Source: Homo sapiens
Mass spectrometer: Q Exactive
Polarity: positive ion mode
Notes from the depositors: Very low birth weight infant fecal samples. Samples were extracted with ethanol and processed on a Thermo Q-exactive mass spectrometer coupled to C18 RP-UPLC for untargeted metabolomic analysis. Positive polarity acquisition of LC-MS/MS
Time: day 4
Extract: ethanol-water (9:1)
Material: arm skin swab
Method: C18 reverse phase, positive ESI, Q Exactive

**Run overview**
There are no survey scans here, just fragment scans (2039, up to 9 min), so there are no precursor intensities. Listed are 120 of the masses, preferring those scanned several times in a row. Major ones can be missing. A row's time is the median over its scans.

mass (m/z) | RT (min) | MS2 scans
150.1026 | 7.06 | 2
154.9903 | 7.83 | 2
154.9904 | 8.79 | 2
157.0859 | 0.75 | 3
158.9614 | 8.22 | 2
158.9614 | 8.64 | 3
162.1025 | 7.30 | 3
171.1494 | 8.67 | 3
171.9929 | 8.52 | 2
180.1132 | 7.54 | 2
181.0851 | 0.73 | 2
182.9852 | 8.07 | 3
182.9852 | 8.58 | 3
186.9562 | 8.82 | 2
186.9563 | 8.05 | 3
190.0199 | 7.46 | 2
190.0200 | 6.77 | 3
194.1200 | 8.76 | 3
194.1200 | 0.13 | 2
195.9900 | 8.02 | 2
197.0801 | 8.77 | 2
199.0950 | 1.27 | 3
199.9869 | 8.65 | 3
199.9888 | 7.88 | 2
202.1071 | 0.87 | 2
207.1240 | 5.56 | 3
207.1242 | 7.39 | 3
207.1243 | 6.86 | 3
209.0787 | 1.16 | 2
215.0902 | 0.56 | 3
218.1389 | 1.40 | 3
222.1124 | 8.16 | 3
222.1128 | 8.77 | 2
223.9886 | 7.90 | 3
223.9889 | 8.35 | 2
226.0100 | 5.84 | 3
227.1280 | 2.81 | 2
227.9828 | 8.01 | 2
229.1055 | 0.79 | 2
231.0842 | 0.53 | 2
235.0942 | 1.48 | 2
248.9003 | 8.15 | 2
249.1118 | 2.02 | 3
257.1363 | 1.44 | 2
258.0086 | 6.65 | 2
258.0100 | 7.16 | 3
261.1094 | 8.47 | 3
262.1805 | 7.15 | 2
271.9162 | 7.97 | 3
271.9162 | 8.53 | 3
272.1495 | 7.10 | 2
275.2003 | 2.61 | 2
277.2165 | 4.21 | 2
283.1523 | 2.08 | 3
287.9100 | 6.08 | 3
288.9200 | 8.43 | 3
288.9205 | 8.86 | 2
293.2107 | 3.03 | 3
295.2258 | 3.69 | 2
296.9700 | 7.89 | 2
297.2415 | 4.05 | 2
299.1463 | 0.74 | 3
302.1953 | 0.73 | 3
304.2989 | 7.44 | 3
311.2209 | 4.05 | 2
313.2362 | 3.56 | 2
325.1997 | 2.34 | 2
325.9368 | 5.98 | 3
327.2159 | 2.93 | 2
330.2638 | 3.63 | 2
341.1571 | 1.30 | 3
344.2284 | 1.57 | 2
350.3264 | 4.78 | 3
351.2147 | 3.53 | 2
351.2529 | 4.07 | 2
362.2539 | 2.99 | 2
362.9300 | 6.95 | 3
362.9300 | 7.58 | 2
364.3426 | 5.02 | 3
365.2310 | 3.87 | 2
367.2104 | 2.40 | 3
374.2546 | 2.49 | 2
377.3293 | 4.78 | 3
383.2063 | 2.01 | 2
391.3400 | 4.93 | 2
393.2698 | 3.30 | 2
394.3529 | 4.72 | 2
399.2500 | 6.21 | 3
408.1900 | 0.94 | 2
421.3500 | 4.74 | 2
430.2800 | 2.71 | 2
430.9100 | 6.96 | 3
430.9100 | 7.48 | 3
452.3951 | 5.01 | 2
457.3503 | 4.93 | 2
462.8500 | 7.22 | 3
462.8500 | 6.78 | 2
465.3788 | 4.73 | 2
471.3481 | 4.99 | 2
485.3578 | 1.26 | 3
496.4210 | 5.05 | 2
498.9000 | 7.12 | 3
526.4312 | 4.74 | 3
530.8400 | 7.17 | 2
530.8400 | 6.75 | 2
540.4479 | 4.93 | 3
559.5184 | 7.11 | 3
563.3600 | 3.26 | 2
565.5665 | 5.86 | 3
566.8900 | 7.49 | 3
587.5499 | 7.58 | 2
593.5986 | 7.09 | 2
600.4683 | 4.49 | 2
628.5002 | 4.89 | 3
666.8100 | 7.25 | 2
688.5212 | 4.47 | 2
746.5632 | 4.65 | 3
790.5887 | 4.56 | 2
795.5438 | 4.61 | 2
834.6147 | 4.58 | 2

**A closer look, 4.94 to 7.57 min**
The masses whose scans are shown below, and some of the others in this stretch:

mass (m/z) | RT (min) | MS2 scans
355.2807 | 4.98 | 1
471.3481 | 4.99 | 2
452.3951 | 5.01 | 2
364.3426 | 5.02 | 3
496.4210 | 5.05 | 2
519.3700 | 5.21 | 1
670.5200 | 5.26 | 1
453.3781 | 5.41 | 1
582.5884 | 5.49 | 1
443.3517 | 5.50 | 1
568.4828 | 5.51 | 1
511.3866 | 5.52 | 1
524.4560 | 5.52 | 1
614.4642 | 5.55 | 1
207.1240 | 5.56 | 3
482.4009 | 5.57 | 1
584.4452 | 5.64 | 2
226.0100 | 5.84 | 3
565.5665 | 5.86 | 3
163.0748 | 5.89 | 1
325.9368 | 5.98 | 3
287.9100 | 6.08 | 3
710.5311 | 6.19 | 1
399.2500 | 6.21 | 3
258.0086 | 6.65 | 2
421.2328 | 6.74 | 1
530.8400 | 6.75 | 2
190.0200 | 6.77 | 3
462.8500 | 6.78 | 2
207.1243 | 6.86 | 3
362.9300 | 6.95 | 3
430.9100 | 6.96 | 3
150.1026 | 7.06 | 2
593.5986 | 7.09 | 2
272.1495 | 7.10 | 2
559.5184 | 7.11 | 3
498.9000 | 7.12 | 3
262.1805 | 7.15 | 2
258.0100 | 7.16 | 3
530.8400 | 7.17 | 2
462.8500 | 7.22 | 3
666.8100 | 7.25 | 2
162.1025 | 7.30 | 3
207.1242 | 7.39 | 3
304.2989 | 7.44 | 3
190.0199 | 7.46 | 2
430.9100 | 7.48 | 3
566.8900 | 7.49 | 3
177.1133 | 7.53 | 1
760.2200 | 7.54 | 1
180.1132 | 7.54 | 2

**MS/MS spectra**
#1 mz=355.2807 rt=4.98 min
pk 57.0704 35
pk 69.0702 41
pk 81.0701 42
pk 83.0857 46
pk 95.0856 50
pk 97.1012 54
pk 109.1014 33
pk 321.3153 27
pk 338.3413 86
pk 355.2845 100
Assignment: Low-mass fragments fit 109.1014 C8H13+, 97.1012 C7H13+, 95.0856 C7H11+, 83.0857 C6H11+, 81.0701 C6H9+, 69.0702 C5H9+, 57.0704 C4H9+.

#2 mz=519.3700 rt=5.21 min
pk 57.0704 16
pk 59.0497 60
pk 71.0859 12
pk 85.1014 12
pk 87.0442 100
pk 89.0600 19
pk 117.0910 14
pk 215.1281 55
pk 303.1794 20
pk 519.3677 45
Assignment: Low-mass fragments fit 117.0910 C6H13O2+, 89.0600 C4H9O2+, 87.0442 C4H7O2+, 85.1014 C6H13+, 71.0859 C5H11+, 59.0497 C3H7O+, 57.0704 C4H9+. Often a marker: 89.0600 (polyethylene glycol unit); isomers are possible.

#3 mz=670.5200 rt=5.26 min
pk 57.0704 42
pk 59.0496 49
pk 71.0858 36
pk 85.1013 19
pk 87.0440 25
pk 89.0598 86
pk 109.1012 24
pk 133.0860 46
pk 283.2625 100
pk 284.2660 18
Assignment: Low-mass fragments fit 133.0860 C6H13O3+, 109.1012 C8H13+, 89.0598 C4H9O2+, 87.0440 C4H7O2+, 85.1013 C6H13+, 71.0858 C5H11+, 59.0496 C3H7O+, 57.0704 C4H9+. Often a marker: 133.0860 (polyethylene glycol unit), 89.0598 (polyethylene glycol unit); isomers are possible.

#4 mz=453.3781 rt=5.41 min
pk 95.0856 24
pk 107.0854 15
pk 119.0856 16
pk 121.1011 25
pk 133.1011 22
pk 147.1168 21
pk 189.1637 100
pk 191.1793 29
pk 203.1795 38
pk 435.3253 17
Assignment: Low-mass fragments fit 147.1168 C11H15+, 133.1011 C10H13+, 119.0856 C9H11+, 107.0854 C8H11+, 95.0856 C7H11+.

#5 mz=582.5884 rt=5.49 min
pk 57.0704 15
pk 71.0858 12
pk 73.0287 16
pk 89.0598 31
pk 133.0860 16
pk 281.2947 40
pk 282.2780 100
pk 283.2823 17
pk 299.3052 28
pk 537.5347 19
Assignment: Best ion formula, uncertain: C36H76N3O2+. Estimated probability 0.58.
Peak assignments: 57.0704: C4H9+; 71.0858: C5H11+; 73.0287: C3H5O2+; 281.2947: C18H37N2+; 282.2780: C18H36NO+; 299.3052: C18H39N2O+; 537.5347: C34H69N2O2+ (loss of C2H7N)
Candidates for C36H72N2O2 [M+NH4]+, with the chance of each: 16% N-[2-(hexadecanoylamino)ethyl]octadecanamide, CCCCCCCCCCCCCCCCCC(=O)NCCNC(=O)CCCCCCCCCCCCCCC; 84% other

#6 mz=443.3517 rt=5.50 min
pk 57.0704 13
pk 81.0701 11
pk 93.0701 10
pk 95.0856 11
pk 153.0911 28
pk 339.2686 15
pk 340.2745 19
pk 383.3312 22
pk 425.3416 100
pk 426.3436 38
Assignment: C29H47O3+; most likely C29H46O3 as [M+H]+. No structure assigned. Estimated probability 0.82.
Peak assignments: 57.0704: C4H9+; 81.0701: C6H9+; 93.0701: C7H9+; 95.0856: C7H11+; 153.0911: C9H13O2+; 339.2686: C24H35O+ (loss of C5H12O2); 340.2745: C24H36O+•; 383.3312: C27H43O+ (loss of C2H4O2); 425.3416: C29H45O2+ (loss of H2O)
Candidates for C29H46O3 [M+H]+, with the chance of each: 24% 7-Oxocholesteryl acetate, CC(=O)OC1CCC2(C)C(=CC(=O)C3C2CCC2(C)C(C(C)CCCC(C)C)CCC32)C1; 4% CC(=O)C1(O)CCC2(C)C(=CC(=O)C3C2CCC2(C)C(C(C)CCCC(C)C)CCC32)C1; 72% other

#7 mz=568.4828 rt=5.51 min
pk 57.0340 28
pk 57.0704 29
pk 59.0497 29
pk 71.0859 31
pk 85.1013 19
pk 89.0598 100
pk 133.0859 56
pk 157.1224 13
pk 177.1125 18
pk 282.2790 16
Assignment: Low-mass fragments fit 157.1224 C9H17O2+, 89.0598 C4H9O2+, 85.1013 C6H13+, 71.0859 C5H11+, 59.0497 C3H7O+, 57.0704 C4H9+, 57.0340 C3H5O+. Often a marker: 89.0598 (polyethylene glycol unit); isomers are possible.

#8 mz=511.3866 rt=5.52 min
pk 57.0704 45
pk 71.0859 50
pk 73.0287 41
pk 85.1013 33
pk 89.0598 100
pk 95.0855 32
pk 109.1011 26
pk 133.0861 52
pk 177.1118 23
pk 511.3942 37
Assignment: Best ion formula, uncertain: C26H55O9+. This scan alone may not settle the call. Estimated probability 0.67.
Peak assignments: 57.0704: C4H9+; 71.0859: C5H11+; 73.0287: C3H5O2+; 85.1013: C6H13+; 89.0598: C4H9O2+; 95.0855: C7H11+; 109.1011: C8H13+; 133.0861: C6H13O3+; 177.1118: C8H17O4+
Candidates for C26H54O9 [M+H]+, with the chance of each: 27% CCCCCCCCCCOCCOCCOCCOCCOCCOCCOCCOCCO; 73% other

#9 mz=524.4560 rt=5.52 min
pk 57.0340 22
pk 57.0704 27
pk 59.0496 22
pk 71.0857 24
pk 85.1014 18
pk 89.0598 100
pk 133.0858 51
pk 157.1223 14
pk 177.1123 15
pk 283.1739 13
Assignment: Low-mass fragments fit 89.0598 C4H9O2+, 85.1014 C6H13+, 71.0857 C5H11+, 59.0496 C3H7O+, 57.0704 C4H9+, 57.0340 C3H5O+. Often a marker: 89.0598 (polyethylene glycol unit); isomers are possible.

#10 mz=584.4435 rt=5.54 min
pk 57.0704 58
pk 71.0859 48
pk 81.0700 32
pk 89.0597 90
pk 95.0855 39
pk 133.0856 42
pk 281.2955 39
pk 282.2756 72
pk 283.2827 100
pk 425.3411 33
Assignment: Low-mass fragments fit 95.0855 C7H11+, 89.0597 C4H9O2+, 81.0700 C6H9+, 71.0859 C5H11+, 57.0704 C4H9+. Often a marker: 89.0597 (polyethylene glycol unit); isomers are possible.

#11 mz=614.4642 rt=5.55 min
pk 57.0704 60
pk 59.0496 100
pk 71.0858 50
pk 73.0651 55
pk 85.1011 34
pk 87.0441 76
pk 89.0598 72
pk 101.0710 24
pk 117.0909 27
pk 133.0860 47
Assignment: Low-mass fragments fit 133.0860 C6H13O3+, 101.0710 C4H9N2O+, 89.0598 C4H9O2+, 87.0441 C4H7O2+, 85.1011 C6H13+, 73.0651 C4H9O+, 71.0858 C5H11+, 59.0496 C3H7O+, 57.0704 C4H9+. Often a marker: 133.0860 (polyethylene glycol unit), 89.0598 (polyethylene glycol unit); isomers are possible. Ranked ion formulas (unconfirmed): C34H64NO8+, score 0.32.

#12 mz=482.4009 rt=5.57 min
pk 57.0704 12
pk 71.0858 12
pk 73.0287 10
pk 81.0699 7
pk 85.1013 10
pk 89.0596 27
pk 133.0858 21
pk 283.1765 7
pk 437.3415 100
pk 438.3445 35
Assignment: Low-mass fragments fit 89.0596 C4H9O2+, 85.1013 C6H13+, 81.0699 C6H9+, 73.0287 C3H5O2+, 71.0858 C5H11+, 57.0704 C4H9+. Often a marker: 89.0596 (polyethylene glycol unit); isomers are possible.

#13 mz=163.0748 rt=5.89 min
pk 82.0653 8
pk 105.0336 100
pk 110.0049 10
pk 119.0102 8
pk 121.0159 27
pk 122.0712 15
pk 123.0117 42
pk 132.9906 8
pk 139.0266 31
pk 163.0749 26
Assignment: Composition C10H11O2+; not identified further. May be an in-source fragment.

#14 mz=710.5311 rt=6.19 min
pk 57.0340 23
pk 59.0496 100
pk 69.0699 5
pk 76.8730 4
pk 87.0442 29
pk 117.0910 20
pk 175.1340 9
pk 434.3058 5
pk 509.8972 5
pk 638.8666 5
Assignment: Low-mass fragments fit 87.0442 C4H7O2+, 59.0496 C3H7O+, 57.0340 C3H5O+.

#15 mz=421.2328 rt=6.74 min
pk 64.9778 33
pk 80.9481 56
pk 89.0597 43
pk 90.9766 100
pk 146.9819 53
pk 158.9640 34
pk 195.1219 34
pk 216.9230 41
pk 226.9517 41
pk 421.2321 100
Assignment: Composition C18H39NaO7P+; not identified further.

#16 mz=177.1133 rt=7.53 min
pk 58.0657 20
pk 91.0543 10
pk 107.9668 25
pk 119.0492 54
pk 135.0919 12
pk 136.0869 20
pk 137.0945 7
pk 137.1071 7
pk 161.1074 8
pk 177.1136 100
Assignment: Composition C9H13N4+; not identified further.

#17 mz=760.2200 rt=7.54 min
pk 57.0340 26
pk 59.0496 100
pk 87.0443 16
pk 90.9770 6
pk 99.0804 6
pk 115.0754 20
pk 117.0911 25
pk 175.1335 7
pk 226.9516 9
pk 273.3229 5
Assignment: Low-mass fragments fit 117.0911 C6H13O2+, 87.0443 C4H7O2+, 59.0496 C3H7O+, 57.0340 C3H5O+.

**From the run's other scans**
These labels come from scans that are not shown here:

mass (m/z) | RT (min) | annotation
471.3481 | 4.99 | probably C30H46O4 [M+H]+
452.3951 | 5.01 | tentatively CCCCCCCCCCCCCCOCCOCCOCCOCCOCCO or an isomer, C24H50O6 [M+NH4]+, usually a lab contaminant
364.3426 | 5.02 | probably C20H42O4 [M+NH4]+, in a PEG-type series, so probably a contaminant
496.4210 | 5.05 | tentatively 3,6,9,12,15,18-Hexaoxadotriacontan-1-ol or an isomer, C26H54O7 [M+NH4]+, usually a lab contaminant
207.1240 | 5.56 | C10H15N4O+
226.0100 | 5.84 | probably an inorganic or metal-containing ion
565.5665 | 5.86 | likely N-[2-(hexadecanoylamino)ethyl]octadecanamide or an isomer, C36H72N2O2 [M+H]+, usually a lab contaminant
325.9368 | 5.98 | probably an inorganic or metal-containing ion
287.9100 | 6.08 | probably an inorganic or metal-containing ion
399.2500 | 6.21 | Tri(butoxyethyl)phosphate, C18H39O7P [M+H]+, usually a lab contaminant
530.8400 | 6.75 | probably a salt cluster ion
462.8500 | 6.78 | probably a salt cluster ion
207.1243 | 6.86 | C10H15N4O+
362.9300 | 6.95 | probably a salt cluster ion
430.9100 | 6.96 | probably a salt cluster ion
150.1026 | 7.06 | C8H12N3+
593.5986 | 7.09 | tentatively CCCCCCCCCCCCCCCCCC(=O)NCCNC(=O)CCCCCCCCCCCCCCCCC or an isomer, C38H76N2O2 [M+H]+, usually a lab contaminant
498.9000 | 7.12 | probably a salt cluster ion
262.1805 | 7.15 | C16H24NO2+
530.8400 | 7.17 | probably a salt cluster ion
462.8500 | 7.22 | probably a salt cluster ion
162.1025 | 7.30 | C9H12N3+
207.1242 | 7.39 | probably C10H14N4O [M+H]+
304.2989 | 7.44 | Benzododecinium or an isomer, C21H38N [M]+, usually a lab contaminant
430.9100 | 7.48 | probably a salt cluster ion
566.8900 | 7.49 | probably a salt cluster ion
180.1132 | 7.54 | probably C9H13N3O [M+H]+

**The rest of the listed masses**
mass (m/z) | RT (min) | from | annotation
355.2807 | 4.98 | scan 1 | unassigned
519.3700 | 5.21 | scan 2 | unassigned
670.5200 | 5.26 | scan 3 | unassigned
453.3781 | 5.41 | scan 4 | unassigned
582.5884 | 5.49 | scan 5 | tentatively C36H76N3O2+
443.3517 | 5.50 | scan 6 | probably C29H46O3 [M+H]+
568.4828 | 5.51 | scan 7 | unassigned
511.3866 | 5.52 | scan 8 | tentatively C26H55O9+
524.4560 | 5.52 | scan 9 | unassigned
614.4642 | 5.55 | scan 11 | unassigned
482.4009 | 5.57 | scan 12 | unassigned
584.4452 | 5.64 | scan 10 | unassigned
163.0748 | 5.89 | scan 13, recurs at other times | probably C10H11O2+ (perhaps background, or a peak's tail)
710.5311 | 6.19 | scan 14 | unassigned
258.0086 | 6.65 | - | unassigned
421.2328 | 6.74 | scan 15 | probably C18H39NaO7P+
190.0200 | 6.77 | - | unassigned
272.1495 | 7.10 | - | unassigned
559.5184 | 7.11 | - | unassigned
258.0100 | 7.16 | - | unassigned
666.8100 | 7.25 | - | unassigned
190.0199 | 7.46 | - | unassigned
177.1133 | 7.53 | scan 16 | probably C9H13N4+
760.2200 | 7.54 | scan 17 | unassigned